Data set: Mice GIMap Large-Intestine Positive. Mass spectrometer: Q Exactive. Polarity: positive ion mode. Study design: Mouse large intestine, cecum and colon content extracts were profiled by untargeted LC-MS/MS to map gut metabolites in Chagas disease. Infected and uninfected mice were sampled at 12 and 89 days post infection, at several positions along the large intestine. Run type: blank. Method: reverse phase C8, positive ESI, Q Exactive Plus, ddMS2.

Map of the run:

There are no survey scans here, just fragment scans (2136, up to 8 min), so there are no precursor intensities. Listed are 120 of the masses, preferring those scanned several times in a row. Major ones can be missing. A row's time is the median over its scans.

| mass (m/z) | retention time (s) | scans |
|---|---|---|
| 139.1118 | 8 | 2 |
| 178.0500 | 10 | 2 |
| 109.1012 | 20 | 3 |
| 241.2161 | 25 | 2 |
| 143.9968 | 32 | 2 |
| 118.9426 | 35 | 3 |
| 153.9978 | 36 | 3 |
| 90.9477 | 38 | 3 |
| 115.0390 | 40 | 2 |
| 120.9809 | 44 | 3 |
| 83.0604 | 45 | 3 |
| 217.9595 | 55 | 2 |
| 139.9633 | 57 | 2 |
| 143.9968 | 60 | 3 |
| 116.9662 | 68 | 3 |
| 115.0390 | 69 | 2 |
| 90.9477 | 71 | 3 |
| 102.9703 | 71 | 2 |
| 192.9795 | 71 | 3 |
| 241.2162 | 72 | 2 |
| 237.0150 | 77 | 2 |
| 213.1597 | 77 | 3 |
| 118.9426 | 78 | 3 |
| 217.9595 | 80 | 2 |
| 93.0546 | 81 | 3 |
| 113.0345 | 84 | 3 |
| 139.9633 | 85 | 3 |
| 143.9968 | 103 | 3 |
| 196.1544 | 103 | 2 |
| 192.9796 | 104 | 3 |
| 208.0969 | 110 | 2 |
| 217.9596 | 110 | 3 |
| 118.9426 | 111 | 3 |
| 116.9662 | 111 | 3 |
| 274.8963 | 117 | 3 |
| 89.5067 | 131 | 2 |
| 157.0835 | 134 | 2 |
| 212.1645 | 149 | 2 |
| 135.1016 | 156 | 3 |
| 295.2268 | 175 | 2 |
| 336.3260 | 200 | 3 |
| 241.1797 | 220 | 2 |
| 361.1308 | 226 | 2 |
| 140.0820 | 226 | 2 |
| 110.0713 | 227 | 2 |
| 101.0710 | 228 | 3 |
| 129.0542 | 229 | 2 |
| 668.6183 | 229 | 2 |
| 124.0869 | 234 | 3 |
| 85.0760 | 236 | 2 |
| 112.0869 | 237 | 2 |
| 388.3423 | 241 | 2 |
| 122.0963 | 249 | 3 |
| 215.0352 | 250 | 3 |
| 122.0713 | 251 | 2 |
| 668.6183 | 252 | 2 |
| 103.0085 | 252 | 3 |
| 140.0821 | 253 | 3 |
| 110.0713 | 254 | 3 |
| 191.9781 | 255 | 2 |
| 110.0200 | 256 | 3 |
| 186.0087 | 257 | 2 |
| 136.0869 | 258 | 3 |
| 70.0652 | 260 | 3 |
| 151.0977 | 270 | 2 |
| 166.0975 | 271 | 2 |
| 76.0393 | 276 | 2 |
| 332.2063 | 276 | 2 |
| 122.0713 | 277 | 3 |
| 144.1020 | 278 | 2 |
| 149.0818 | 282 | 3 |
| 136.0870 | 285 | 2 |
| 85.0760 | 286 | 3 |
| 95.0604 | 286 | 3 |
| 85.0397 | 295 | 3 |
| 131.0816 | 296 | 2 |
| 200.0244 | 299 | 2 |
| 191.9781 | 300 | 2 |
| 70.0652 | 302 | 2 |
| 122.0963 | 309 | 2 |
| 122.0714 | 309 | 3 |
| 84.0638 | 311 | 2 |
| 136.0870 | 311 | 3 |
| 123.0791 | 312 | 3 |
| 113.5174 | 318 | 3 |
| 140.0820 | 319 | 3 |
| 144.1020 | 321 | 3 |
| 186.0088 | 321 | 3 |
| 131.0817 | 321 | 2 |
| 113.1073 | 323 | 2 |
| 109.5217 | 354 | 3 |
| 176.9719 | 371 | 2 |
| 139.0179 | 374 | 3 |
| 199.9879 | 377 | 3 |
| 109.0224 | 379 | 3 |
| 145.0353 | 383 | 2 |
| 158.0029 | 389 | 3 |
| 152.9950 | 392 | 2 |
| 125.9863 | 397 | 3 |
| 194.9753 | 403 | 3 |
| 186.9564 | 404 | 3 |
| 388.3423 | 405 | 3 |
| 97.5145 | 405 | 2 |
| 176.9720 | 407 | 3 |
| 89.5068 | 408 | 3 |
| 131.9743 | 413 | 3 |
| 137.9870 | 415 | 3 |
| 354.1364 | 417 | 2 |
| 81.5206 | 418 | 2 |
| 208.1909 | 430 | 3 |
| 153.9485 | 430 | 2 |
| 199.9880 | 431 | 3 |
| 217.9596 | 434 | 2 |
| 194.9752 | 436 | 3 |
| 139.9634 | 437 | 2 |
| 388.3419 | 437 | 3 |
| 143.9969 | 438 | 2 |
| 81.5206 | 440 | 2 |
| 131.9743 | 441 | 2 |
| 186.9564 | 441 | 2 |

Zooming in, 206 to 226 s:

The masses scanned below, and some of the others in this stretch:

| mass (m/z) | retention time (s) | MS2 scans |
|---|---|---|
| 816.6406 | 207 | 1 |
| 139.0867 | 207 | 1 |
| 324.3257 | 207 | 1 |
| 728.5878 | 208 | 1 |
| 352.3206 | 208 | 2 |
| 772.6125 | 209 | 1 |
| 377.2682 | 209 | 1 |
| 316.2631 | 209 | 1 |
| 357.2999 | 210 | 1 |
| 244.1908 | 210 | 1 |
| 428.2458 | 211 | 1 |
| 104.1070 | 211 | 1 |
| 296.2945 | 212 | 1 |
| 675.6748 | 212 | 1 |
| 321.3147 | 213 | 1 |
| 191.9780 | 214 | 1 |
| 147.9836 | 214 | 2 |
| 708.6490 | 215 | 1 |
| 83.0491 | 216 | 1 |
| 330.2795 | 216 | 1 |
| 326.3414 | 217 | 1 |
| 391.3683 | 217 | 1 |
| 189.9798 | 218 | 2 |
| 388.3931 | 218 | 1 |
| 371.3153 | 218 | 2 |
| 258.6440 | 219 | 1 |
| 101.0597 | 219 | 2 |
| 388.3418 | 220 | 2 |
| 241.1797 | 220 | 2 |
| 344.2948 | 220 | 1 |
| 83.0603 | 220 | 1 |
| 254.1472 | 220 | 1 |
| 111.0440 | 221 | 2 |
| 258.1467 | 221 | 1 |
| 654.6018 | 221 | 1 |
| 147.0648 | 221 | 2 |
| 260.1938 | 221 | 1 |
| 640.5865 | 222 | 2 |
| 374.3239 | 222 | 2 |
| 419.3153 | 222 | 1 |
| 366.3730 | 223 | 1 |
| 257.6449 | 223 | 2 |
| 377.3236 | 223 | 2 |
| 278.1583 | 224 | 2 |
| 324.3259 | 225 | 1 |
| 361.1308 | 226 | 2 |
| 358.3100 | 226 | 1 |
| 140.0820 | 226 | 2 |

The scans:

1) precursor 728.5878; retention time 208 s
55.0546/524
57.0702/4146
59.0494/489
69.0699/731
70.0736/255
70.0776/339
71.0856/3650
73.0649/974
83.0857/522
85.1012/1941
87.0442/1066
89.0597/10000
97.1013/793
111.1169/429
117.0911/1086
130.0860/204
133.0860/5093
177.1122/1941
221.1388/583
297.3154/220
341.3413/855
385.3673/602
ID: [M+NH4]+ of C38H78O11; a weak lead is CCCCCCCCCCCCCCCCCCOCCOCCOCCOCCOCCOCCOCCOCCOCCOCCO or something close to it. Class: Organooxygen compounds.

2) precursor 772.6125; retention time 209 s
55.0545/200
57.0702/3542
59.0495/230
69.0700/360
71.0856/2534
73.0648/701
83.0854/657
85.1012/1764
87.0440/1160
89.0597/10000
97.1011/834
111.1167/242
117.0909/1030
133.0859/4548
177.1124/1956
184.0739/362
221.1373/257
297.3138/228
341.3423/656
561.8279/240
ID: [M+NH4]+ of C40H82O12; a weak lead is CCCCCCCCCCCCCCCCCCOCCOCCOCCOCCOCCOCCOCCOCCOCCOCCOCCO or something close to it. Class: Organooxygen compounds.

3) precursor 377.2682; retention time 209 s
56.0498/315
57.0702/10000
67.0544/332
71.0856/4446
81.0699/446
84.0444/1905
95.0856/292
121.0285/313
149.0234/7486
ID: C23H37O4+; most likely C23H36O4 as [M+H]+. No structure assigned. Class: Benzene and substituted derivatives.
Structure candidates for C23H36O4 [M+H]+, most likely first:
- CC(C)CCCCCOC(=O)c1ccccc1C(=O)OCCCCC(C)C (in silico) 12%
- something else 88%

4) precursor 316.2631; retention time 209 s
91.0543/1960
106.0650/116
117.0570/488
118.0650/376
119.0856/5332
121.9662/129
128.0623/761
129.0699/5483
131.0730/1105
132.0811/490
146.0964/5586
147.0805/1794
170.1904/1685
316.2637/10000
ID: C21H34NO+; most likely C21H33NO as [M+H]+. No structure assigned.

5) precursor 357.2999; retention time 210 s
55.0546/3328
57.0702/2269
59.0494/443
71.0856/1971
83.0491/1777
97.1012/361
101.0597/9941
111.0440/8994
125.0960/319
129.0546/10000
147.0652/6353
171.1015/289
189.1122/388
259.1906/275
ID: Assigned ions: 129.0546 C6H9O3+, 111.0440 C6H7O2+, 101.0597 C5H9O2+. C21H41O4+; most likely C21H40O4 as [M+H]+. No structure assigned. Class: Fatty Acyls.

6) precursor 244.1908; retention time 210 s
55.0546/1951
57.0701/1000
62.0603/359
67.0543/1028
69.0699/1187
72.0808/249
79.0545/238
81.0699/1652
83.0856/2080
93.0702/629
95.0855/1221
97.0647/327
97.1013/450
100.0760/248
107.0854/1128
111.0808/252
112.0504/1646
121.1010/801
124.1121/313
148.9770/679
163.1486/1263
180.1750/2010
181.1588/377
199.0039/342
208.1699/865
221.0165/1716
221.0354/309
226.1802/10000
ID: C13H26NO3+; most likely C13H25NO3 as [M+H]+. No structure assigned. Class: Fatty Acyls.
Structure candidates for C13H25NO3 [M+H]+, most likely first:
- 13-amino-13-oxotridecanoic acid, NC(=O)CCCCCCCCCCCC(=O)O (in silico) 21%
- something else 79%

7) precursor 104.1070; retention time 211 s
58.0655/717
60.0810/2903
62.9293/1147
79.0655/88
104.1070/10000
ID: Fragments: 60.0810 C3H10N+, 58.0655 C3H8N+. Choline, C[N+](C)(C)CCO; C5H14NO, [M]+. No standard was run. Class: Organonitrogen compounds.
Structure candidates for C5H14NO [M]+, most likely first:
- Choline, C[N+](C)(C)CCO 92%
- something else 8%

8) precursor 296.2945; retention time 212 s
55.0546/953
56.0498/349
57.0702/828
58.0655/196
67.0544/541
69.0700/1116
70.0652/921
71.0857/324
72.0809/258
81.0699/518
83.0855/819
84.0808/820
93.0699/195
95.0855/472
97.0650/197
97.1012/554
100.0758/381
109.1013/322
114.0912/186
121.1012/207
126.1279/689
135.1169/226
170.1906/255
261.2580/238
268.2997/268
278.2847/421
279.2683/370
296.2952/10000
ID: Assigned ions: 69.0700 C5H9+, 55.0546 C4H7+. C19H38NO+; most likely C19H37NO as [M+H]+. No structure assigned.

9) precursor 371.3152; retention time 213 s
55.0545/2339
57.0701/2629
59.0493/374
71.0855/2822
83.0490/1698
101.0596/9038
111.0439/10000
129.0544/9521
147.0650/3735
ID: C22H42O4, seen as [M+H]+. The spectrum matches Di(2-ethylhexyl) adipate, CCCCC(CC)COC(=O)CCCCC(=O)OCC(CC)CCCC (MSI level 2). Belongs to Lipids and lipid-like molecules / Fatty Acyls.

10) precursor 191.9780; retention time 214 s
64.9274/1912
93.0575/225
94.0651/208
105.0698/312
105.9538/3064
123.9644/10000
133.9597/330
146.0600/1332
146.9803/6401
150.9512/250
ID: Ranked ion formulas (unconfirmed): C5H6NO3S2+, score 0.41. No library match.

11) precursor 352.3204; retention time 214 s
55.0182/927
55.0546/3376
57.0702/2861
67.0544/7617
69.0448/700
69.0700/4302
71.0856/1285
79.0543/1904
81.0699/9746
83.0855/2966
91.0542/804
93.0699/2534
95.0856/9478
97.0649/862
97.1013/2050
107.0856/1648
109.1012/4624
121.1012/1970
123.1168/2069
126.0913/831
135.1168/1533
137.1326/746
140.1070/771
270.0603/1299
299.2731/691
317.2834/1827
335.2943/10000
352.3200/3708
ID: Mass differences fit NH3 to 335.2943, H2O + NH3 to 317.2834. Assigned product ions: 335.2943 C22H39O2+, 95.0856 C7H11+, 81.0699 C6H9+. Tentatively the lipid FA 22:3 (C22H38O2, [M+NH4]+).

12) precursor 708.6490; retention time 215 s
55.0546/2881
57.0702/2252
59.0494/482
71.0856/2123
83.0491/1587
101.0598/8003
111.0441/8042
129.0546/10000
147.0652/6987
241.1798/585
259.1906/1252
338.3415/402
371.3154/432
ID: Ranked ion formulas (unconfirmed): C44H86NO5+, score 0.81. The first would be C44H82O5 as [M+NH4]+. Under C44H86NO5+: fragment formulas: 129.0546 C6H9O3+, 111.0441 C6H7O2+. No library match.

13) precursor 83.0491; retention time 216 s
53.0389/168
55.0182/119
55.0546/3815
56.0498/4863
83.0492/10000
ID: Mass differences fit CO to 55.0546. C5H7O+; most likely C5H6O as [M+H]+. No structure assigned.

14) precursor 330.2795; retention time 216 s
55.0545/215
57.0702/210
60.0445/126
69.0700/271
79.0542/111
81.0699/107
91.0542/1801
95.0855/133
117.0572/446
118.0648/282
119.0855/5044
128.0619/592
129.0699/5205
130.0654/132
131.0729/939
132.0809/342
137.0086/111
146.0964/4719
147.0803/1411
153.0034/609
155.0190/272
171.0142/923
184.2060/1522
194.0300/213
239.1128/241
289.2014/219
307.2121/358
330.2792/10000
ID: Peaks explained: 146.0964 C10H12N+, 129.0699 C10H9+, 119.0855 C9H11+. C22H36NO+; most likely C22H35NO as [M+H]+. No structure assigned.

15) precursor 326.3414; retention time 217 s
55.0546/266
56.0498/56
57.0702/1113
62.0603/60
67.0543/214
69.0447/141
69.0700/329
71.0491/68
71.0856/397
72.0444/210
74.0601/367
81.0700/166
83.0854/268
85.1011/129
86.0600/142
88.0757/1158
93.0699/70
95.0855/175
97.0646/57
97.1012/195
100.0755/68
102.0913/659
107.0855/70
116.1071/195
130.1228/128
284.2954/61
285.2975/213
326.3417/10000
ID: [M+H]+ of C21H43NO; a weak lead is henicosanamide, CCCCCCCCCCCCCCCCCCCCC(N)=O or something close to it. Class: Fatty Acyls.

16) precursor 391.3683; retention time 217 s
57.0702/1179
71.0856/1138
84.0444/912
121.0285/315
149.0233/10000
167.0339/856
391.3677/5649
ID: By mass alone: 84.0444 C4H6NO+, 71.0856 C5H11+, 57.0702 C4H9+. Formula: undetermined. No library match.

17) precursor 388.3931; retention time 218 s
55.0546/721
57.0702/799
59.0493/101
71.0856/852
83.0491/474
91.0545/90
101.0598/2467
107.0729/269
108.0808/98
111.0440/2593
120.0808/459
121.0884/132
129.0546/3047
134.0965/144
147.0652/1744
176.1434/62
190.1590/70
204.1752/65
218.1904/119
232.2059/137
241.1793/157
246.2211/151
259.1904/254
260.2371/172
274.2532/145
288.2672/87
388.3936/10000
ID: By mass alone: 147.0652 C6H11O4+, 129.0546 C6H9O3+, 111.0440 C6H7O2+, 101.0598 C5H9O2+, 71.0856 C5H11+. Formula: undetermined. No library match.

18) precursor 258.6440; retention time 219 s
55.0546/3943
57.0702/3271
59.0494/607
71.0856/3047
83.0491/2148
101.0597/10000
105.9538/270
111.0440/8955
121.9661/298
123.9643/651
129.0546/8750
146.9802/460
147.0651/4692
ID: By mass alone: 57.0702 C4H9+, 55.0546 C4H7+. Formula: undetermined. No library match.

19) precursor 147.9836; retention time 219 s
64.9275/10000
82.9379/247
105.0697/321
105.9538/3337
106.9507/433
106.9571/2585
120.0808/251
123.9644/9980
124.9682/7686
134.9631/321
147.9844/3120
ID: Likely inorganic or metal-containing ion.

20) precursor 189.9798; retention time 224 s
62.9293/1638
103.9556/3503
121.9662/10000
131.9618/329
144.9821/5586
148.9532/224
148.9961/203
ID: Likely inorganic or metal-containing ion.

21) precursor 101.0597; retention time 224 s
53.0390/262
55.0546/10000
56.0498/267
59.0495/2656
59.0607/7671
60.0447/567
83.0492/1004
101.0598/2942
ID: Losses: H2O (water) to 83.0492, CH2O2 (formic acid (or H2O + CO)) to 55.0546. Neutral formula C5H8O2 ([M+H]+); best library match 5-valerolactone, SMILES O=C1CCCCO1. (Lactones)

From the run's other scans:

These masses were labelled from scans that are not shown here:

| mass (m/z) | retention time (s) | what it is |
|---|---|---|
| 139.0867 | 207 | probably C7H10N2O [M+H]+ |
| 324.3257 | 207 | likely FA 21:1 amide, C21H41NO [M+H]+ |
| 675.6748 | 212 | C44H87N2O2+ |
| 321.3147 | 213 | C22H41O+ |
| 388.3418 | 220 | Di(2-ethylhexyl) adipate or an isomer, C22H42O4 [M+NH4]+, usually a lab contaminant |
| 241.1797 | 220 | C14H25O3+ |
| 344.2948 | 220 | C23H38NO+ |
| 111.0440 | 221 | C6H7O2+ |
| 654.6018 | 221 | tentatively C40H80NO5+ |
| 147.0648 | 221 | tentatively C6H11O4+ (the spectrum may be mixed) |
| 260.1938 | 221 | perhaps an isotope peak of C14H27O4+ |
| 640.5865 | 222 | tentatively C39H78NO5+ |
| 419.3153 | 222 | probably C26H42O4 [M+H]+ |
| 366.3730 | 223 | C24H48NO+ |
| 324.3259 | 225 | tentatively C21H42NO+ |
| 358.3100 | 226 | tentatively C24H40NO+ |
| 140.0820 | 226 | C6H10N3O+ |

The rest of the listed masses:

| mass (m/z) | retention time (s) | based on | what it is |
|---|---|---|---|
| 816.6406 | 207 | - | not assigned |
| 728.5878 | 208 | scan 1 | tentatively CCCCCCCCCCCCCCCCCCOCCOCCOCCOCCOCCOCCOCCOCCOCCOCCO or an isomer, C38H78O11 [M+NH4]+, usually a lab contaminant |
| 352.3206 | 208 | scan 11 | tentatively FA 22:3, C22H38O2 [M+NH4]+ |
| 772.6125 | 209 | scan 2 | tentatively CCCCCCCCCCCCCCCCCCOCCOCCOCCOCCOCCOCCOCCOCCOCCOCCOCCO or an isomer, C40H82O12 [M+NH4]+, usually a lab contaminant |
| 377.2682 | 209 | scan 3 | probably C23H36O4 [M+H]+ |
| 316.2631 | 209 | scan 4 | probably C21H33NO [M+H]+ |
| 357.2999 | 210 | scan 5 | probably C21H40O4 [M+H]+ |
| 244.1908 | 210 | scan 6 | probably C13H25NO3 [M+H]+ |
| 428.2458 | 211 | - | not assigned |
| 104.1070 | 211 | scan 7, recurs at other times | Choline, C5H14NO [M]+ (perhaps background, or a peak's tail) |
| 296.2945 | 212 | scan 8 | probably C19H37NO [M+H]+ |
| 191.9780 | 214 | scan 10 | not assigned |
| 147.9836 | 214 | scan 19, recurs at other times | probably an inorganic or metal-containing ion (perhaps background, or a peak's tail) |
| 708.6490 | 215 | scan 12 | not assigned |
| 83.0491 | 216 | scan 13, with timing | probably [M+H-H2O]+ of the molecule that gives 101.0597 (putatively 5-valerolactone) |
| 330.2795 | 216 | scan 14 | probably C22H35NO [M+H]+ |
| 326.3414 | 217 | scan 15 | tentatively henicosanamide or an isomer, C21H43NO [M+H]+, usually a lab contaminant |
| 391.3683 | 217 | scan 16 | not assigned |
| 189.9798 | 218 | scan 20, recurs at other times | probably an inorganic or metal-containing ion (perhaps background, or a peak's tail) |
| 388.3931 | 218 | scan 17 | not assigned |
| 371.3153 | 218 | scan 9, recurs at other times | putatively Di(2-ethylhexyl) adipate, C22H42O4 [M+H]+, usually a lab contaminant (perhaps background, or a peak's tail) |
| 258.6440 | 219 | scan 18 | not assigned |
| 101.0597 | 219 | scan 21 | putatively 5-valerolactone, C5H8O2 [M+H]+ |
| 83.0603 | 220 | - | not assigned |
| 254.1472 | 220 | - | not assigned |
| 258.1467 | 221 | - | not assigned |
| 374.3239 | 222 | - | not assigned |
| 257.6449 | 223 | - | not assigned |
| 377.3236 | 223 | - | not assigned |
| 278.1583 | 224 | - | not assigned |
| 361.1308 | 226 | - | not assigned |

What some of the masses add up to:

- At 219 s, 2 masses probably come from one molecule, putatively 5-valerolactone (C5H8O2): 101.0597 [M+H]+ and 83.0491 [M+H-H2O]+.